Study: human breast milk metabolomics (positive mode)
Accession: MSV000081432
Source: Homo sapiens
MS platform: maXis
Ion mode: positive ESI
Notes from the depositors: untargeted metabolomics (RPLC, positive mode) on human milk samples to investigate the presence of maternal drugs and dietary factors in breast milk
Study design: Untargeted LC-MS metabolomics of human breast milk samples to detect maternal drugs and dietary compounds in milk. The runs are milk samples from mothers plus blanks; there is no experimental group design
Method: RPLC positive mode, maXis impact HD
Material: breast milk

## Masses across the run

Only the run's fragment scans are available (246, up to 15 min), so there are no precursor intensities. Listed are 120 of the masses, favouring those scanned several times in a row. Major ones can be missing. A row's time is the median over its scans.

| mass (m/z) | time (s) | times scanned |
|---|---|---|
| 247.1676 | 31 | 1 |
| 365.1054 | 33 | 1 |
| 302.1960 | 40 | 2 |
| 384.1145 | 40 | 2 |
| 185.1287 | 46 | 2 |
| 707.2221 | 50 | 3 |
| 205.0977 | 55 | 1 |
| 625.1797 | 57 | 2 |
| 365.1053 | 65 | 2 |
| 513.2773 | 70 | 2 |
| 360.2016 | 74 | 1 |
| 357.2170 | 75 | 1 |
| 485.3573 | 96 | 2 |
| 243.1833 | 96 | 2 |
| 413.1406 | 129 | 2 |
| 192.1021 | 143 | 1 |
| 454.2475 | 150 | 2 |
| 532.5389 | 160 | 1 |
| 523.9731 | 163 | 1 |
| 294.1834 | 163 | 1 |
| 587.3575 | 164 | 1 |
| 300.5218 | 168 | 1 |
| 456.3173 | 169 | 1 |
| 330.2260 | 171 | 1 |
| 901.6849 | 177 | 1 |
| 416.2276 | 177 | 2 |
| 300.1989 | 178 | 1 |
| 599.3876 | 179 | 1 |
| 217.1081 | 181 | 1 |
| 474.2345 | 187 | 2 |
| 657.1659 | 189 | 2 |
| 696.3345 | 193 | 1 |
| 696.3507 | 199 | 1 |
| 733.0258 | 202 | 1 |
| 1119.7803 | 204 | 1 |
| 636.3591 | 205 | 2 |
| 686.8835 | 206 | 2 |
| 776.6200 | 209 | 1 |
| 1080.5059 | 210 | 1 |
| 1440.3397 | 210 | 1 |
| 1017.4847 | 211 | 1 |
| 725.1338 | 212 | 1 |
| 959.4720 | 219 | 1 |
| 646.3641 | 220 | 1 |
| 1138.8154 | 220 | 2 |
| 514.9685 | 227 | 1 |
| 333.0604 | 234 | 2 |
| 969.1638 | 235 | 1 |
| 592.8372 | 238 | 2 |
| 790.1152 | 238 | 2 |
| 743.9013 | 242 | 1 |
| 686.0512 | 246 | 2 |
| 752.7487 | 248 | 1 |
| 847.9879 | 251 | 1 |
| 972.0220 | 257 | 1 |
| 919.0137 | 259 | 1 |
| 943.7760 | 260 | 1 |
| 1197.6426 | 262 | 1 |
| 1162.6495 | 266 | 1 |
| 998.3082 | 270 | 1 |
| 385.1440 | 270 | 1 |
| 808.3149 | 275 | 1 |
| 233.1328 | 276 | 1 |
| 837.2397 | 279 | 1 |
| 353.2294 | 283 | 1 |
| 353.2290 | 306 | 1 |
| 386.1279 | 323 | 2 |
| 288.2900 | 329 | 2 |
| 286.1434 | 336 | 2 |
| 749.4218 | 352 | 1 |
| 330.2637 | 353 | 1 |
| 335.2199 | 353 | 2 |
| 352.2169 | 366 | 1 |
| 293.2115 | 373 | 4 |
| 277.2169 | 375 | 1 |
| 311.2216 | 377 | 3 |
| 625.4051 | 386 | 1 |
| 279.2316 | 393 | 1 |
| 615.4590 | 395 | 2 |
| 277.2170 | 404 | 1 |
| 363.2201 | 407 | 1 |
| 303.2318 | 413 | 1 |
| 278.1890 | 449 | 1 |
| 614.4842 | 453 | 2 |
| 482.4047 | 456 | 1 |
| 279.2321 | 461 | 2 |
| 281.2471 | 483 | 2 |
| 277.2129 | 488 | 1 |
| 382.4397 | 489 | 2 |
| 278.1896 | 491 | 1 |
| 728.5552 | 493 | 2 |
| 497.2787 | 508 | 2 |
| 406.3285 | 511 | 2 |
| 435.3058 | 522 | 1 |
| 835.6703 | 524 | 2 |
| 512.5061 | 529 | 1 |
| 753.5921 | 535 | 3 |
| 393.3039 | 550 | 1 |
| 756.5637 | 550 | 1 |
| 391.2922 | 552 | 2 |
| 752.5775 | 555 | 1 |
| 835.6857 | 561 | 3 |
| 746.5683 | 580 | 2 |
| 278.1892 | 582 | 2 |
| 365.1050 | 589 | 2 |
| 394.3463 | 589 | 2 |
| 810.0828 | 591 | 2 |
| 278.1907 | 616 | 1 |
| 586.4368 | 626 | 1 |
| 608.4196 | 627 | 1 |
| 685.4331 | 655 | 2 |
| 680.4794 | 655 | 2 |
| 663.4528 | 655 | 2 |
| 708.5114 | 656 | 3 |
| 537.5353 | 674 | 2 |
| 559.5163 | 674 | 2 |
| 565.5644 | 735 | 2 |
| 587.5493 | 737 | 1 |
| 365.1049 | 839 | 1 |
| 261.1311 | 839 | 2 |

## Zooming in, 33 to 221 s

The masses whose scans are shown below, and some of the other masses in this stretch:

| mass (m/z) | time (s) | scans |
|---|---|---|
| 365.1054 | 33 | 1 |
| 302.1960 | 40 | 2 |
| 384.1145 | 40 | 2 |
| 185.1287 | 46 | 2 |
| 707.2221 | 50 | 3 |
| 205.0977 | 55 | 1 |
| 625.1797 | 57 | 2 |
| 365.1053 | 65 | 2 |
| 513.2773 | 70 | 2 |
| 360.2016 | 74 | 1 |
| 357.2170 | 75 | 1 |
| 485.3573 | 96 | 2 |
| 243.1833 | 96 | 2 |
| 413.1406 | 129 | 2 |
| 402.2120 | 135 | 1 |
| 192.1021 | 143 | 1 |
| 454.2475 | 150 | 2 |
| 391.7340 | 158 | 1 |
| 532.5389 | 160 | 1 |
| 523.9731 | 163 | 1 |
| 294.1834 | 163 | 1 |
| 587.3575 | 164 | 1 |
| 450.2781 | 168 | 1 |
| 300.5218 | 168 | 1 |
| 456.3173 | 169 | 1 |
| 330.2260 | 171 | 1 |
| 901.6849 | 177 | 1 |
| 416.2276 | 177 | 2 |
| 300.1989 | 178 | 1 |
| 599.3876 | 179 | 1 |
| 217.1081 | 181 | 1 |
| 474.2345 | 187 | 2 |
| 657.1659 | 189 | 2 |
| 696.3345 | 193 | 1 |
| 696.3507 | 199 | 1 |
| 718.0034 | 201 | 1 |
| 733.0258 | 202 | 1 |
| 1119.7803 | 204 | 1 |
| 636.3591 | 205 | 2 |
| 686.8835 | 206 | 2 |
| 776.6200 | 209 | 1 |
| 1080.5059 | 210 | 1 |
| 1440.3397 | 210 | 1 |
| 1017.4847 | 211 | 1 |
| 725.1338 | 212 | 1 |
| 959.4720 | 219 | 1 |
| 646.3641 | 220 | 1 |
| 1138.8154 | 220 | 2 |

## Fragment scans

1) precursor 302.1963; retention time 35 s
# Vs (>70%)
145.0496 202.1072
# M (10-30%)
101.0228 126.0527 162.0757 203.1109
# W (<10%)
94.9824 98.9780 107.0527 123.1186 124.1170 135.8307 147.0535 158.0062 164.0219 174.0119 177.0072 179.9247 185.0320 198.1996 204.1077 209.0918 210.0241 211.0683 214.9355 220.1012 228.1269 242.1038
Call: Ion formula probably C15H28NO5+.
Ranked candidates for C15H27NO5 [M+H]+: CC1(C)CC(O)CC(C)(C)N1CCOC(=O)CCC(=O)O: 0.06; CC1(C)CC(O)CC(C)(C)N1CCOC(=O)CCOC=O: 0.05; something else: 0.89
Peak formulas, by exact mass: 101.0228 = C4H5O3+; 123.1186 = C9H15+; 145.0496 = C6H9O4+; 162.0757 = C6H12NO4+; 202.1072 = C9H16NO4+

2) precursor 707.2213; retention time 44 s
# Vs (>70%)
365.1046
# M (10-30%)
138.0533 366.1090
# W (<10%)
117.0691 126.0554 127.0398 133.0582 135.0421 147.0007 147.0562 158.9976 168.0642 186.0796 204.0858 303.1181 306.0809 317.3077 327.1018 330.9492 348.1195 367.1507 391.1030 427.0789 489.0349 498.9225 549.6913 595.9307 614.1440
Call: Ion formula probably C24H44NaO22+. A better scan would help confirm this.
Peak formulas, by exact mass: 127.0398 = C6H7O3+; 135.0421 = C6H8NaO2+; 489.0349 = C12H18NaO19+

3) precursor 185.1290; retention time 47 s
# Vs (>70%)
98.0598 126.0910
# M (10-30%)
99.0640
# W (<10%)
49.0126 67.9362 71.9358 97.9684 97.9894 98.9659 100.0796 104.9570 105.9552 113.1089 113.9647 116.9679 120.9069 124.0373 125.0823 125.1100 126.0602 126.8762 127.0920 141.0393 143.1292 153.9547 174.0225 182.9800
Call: Tentatively N-[3-(2-oxopyrrolidin-1-yl)propyl]acetamide, CC(=O)NCCCN1CCCC1=O (C9H16N2O2, [M+H]+). A better scan would help confirm this.
Ranked candidates for C9H16N2O2 [M+H]+: N-[3-(2-oxopyrrolidin-1-yl)propyl]acetamide, CC(=O)NCCCN1CCCC1=O: 0.69; something else: 0.31
Peak formulas, by exact mass: 98.0598 = C5H8NO+; 126.0910 = C7H12NO+

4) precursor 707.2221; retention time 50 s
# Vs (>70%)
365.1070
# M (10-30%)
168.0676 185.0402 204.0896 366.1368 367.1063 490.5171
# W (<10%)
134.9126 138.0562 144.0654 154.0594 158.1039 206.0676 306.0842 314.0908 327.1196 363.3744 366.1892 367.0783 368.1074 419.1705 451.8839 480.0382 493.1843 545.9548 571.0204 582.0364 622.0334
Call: Ion formula probably C24H44NaO22+. A better scan would help confirm this.

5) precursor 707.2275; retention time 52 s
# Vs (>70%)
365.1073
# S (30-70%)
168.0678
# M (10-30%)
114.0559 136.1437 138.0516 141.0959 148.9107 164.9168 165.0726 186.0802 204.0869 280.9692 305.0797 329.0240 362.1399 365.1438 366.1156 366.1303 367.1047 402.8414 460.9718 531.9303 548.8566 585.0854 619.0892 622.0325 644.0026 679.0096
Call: Ion formula probably C24H44NaO22+. A better scan would help confirm this. Some main peaks are unassigned, so the spectrum may be mixed.

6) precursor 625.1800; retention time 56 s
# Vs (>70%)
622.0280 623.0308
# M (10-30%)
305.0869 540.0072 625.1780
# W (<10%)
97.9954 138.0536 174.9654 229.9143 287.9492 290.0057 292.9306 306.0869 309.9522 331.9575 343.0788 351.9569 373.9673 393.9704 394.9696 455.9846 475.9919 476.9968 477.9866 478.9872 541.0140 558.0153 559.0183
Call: Composition C28H33O16+; not identified further. Some main peaks are unassigned, so the spectrum may be mixed.

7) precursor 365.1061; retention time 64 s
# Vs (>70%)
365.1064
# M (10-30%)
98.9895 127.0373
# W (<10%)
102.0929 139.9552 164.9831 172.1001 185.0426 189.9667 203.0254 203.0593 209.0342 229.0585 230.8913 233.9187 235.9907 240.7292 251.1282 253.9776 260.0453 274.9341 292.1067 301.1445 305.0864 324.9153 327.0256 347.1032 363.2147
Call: Ion formula probably C12H22NaO11+. A better scan would help confirm this.

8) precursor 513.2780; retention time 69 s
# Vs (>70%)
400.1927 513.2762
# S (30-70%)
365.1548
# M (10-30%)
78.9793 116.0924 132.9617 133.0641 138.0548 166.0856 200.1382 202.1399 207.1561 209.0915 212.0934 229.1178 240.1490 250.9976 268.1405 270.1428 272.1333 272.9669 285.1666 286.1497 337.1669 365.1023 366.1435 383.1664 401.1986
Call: Candidate ion formulas, none certain: C20H41N4O11+, score 0.22. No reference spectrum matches.

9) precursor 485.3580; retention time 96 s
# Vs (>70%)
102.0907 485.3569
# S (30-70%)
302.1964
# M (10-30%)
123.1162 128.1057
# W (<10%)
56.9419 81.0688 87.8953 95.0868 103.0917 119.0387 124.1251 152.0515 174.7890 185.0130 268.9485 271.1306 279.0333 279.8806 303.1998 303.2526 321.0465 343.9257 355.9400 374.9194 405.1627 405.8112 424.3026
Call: Ion formula probably C26H49N2O6+.
Ranked candidates for C26H48N2O6 [M+H]+: CC1(C)CC(OC(=O)CCC(=O)OC2CC(C)(C)N(CCO)C(C)(C)C2)CC(C)(C)N1CCO: 0.40; something else: 0.60
Peak formulas, by exact mass: 81.0688 = C6H9+; 95.0868 = C7H11+; 102.0907 = C5H12NO+; 123.1162 = C9H15+; 128.1057 = C7H14NO+; 152.0515 = C11H6N+; 271.1306 = C12H19N2O5+; 302.1964 = C15H28NO5+; 303.2526 = C17H35O4+; 424.3026 = C24H42NO5+; 485.3569 = C26H49N2O6+ precursor

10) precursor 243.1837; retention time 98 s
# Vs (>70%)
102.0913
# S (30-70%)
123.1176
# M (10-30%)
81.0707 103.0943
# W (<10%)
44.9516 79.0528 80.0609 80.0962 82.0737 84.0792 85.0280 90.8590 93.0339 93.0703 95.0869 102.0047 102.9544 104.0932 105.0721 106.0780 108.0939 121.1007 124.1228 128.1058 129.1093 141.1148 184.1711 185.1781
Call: By mass alone: 123.1176 C9H15+, 81.0707 C6H9+. No formula scored well. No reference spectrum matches.

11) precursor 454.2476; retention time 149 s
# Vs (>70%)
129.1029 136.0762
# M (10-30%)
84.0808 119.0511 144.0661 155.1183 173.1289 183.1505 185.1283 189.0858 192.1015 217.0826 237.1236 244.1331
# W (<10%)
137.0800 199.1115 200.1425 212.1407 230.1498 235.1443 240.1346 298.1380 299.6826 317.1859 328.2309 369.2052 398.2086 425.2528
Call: By mass alone: 84.0808 C5H10N+. Commonly read as 84.0808 (lysine or pipecolate immonium), though other structures fit. No formula scored well. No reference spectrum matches.

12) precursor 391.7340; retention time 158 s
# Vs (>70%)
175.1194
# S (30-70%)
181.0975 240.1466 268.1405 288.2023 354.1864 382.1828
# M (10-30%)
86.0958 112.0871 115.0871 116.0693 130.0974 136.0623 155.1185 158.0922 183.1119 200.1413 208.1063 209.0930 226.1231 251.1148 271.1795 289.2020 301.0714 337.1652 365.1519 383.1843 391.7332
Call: By mass alone: 116.0693 C5H10NO2+, 115.0871 C5H11N2O+, 86.0958 C5H12N+. Commonly read as 86.0958 (leucine or isoleucine immonium), though other structures fit. No formula scored well. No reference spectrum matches.

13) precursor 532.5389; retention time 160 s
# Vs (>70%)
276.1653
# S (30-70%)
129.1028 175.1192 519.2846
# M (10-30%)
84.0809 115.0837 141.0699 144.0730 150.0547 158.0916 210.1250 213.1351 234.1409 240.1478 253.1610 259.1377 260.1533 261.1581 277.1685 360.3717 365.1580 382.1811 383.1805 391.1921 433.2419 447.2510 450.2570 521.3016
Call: By mass alone: 84.0809 C5H10N+. Commonly read as 84.0809 (lysine or pipecolate immonium), though other structures fit. No formula scored well. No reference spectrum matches.

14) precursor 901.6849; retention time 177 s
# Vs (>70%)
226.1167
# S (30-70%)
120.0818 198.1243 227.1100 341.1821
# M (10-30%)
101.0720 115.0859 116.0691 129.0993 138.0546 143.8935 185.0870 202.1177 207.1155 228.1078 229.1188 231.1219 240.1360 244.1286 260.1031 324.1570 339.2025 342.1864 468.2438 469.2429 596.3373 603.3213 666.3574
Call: By mass alone: 120.0818 C8H10N+, 115.0859 C5H11N2O+, 101.0720 C4H9N2O+. Commonly read as 120.0818 (phenylalanine immonium), though other structures fit. No formula scored well. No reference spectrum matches.

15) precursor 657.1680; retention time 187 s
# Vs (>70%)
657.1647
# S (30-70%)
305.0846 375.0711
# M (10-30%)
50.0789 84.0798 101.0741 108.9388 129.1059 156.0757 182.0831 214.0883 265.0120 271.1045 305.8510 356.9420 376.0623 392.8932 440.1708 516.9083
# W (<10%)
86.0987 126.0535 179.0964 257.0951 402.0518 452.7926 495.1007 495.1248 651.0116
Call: [M+Na]+ of C24H34N4O14S; a weak lead is COc1cc(NS(=O)(=O)c2ccc(NC3OC(CO)C(OC4OC(CO)C(O)C(O)C4O)C(O)C3O)cc2)nc(OC)n1 or something close to it. Another ion of the same compound would help confirm this.
Peak formulas, by exact mass: 84.0798 = C5H10N+; 126.0535 = C4H9NNaO2+; 179.0964 = C5H15N4OS+; 657.1647 = C24H34N4NaO14S+ precursor

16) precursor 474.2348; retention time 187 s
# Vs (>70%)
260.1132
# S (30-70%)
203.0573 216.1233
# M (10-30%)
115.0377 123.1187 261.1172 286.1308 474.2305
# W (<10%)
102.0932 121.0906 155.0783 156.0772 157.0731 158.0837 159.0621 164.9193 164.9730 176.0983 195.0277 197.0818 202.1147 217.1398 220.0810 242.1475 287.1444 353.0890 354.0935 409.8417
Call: By mass alone: 123.1187 C9H15+, 102.0932 C5H12NO+. No formula scored well. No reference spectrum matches.

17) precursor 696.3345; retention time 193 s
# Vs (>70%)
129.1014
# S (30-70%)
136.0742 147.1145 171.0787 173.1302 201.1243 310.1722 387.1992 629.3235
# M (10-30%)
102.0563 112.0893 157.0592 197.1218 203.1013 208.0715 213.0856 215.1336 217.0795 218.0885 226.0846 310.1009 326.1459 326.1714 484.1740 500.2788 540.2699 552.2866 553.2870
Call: By mass alone: 102.0563 C4H8NO2+. No formula scored well. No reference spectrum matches.

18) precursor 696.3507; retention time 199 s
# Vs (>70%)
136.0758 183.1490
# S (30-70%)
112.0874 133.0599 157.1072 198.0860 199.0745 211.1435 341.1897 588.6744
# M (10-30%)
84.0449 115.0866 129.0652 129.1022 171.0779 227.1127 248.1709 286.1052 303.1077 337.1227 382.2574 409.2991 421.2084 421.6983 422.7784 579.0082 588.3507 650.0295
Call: By mass alone: 115.0866 C5H11N2O+, 84.0449 C4H6NO+. Commonly read as 84.0449 (glutamate or glutamine fragment), though other structures fit. No formula scored well. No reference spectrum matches.

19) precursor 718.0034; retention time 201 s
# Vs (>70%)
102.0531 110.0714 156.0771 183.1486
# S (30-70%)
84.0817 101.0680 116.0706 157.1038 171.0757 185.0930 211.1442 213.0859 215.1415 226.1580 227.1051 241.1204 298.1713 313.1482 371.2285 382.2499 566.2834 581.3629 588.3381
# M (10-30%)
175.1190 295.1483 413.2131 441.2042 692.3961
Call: By mass alone: 116.0706 C5H10NO2+, 84.0817 C5H10N+. Commonly read as 84.0817 (lysine or pipecolate immonium), though other structures fit. No formula scored well. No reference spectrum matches.

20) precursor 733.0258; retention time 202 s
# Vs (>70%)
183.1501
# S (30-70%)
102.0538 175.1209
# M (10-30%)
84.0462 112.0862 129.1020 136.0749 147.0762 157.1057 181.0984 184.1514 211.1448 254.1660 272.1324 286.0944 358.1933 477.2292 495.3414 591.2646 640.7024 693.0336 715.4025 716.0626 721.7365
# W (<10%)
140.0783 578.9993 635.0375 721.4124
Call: By mass alone: 102.0538 C4H8NO2+, 84.0462 C4H6NO+. Commonly read as 84.0462 (glutamate or glutamine fragment), though other structures fit. No formula scored well. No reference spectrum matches.

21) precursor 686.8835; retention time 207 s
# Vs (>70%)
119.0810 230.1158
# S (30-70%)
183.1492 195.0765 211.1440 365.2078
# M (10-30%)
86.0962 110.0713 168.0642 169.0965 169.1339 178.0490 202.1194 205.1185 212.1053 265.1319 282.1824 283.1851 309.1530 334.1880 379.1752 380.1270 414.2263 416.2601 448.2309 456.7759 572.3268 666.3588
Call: By mass alone: 86.0962 C5H12N+. Commonly read as 86.0962 (leucine or isoleucine immonium), though other structures fit. No formula scored well. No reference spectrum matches.

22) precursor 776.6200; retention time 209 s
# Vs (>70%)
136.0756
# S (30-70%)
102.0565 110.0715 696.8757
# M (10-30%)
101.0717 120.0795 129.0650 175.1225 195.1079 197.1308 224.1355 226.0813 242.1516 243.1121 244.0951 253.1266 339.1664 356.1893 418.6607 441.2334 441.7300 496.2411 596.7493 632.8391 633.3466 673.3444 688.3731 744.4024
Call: By mass alone: 102.0565 C4H8NO2+, 101.0717 C4H9N2O+. No formula scored well. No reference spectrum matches.

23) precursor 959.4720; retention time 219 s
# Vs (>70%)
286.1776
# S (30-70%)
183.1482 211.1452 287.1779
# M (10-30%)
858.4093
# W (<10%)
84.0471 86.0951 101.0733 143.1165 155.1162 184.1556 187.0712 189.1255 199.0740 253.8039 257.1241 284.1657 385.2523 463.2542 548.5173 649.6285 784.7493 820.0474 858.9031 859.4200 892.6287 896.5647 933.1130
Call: By mass alone: 86.0951 C5H12N+. No formula scored well. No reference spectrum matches.

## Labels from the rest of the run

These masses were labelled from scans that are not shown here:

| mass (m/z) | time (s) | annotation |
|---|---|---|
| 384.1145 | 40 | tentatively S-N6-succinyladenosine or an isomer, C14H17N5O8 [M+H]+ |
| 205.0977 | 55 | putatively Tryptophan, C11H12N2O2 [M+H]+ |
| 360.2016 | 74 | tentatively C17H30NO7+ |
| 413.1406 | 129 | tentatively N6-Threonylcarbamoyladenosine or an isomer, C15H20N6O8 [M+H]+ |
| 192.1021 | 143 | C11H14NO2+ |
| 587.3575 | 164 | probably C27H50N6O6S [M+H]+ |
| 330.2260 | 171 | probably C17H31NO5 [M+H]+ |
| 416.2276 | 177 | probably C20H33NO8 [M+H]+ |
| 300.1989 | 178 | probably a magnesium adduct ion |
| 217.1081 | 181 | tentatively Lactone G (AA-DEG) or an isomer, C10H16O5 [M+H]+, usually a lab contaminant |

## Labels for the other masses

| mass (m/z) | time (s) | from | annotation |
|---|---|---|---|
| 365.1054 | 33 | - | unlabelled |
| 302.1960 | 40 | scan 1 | tentatively C15H28NO5+ |
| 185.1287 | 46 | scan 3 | tentatively N-[3-(2-oxopyrrolidin-1-yl)propyl]acetamide, C9H16N2O2 [M+H]+ |
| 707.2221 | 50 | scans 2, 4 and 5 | tentatively C24H44NaO22+ |
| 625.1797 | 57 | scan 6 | probably C28H33O16+ (the spectrum may be mixed) |
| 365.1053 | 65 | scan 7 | tentatively C12H22NaO11+ |
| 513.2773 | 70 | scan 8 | unlabelled |
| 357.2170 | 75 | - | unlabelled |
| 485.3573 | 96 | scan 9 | tentatively C26H49N2O6+ |
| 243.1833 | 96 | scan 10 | unlabelled |
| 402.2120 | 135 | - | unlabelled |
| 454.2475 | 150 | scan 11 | unlabelled |
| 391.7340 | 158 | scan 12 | unlabelled |
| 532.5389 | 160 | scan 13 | unlabelled |
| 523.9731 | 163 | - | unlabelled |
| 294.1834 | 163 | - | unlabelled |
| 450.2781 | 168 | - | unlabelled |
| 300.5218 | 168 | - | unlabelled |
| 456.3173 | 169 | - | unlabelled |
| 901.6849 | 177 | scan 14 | unlabelled |
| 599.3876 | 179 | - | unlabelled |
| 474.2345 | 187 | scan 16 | unlabelled |
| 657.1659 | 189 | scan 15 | tentatively COc1cc(NS(=O)(=O)c2ccc(NC3OC(CO)C(OC4OC(CO)C(O)C(O)C4O)C(O)C3O)cc2)nc(OC)n1 or an isomer, C24H34N4O14S [M+Na]+ |
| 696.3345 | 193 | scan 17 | unlabelled |
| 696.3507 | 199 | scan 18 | unlabelled |
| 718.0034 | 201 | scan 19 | unlabelled |
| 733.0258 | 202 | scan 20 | unlabelled |
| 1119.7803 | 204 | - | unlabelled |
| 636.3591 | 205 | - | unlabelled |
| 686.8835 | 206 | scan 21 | unlabelled |
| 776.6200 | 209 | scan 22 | unlabelled |
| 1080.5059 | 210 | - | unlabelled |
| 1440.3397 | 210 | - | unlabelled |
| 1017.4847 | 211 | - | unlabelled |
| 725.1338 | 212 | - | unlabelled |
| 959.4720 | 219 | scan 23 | unlabelled |
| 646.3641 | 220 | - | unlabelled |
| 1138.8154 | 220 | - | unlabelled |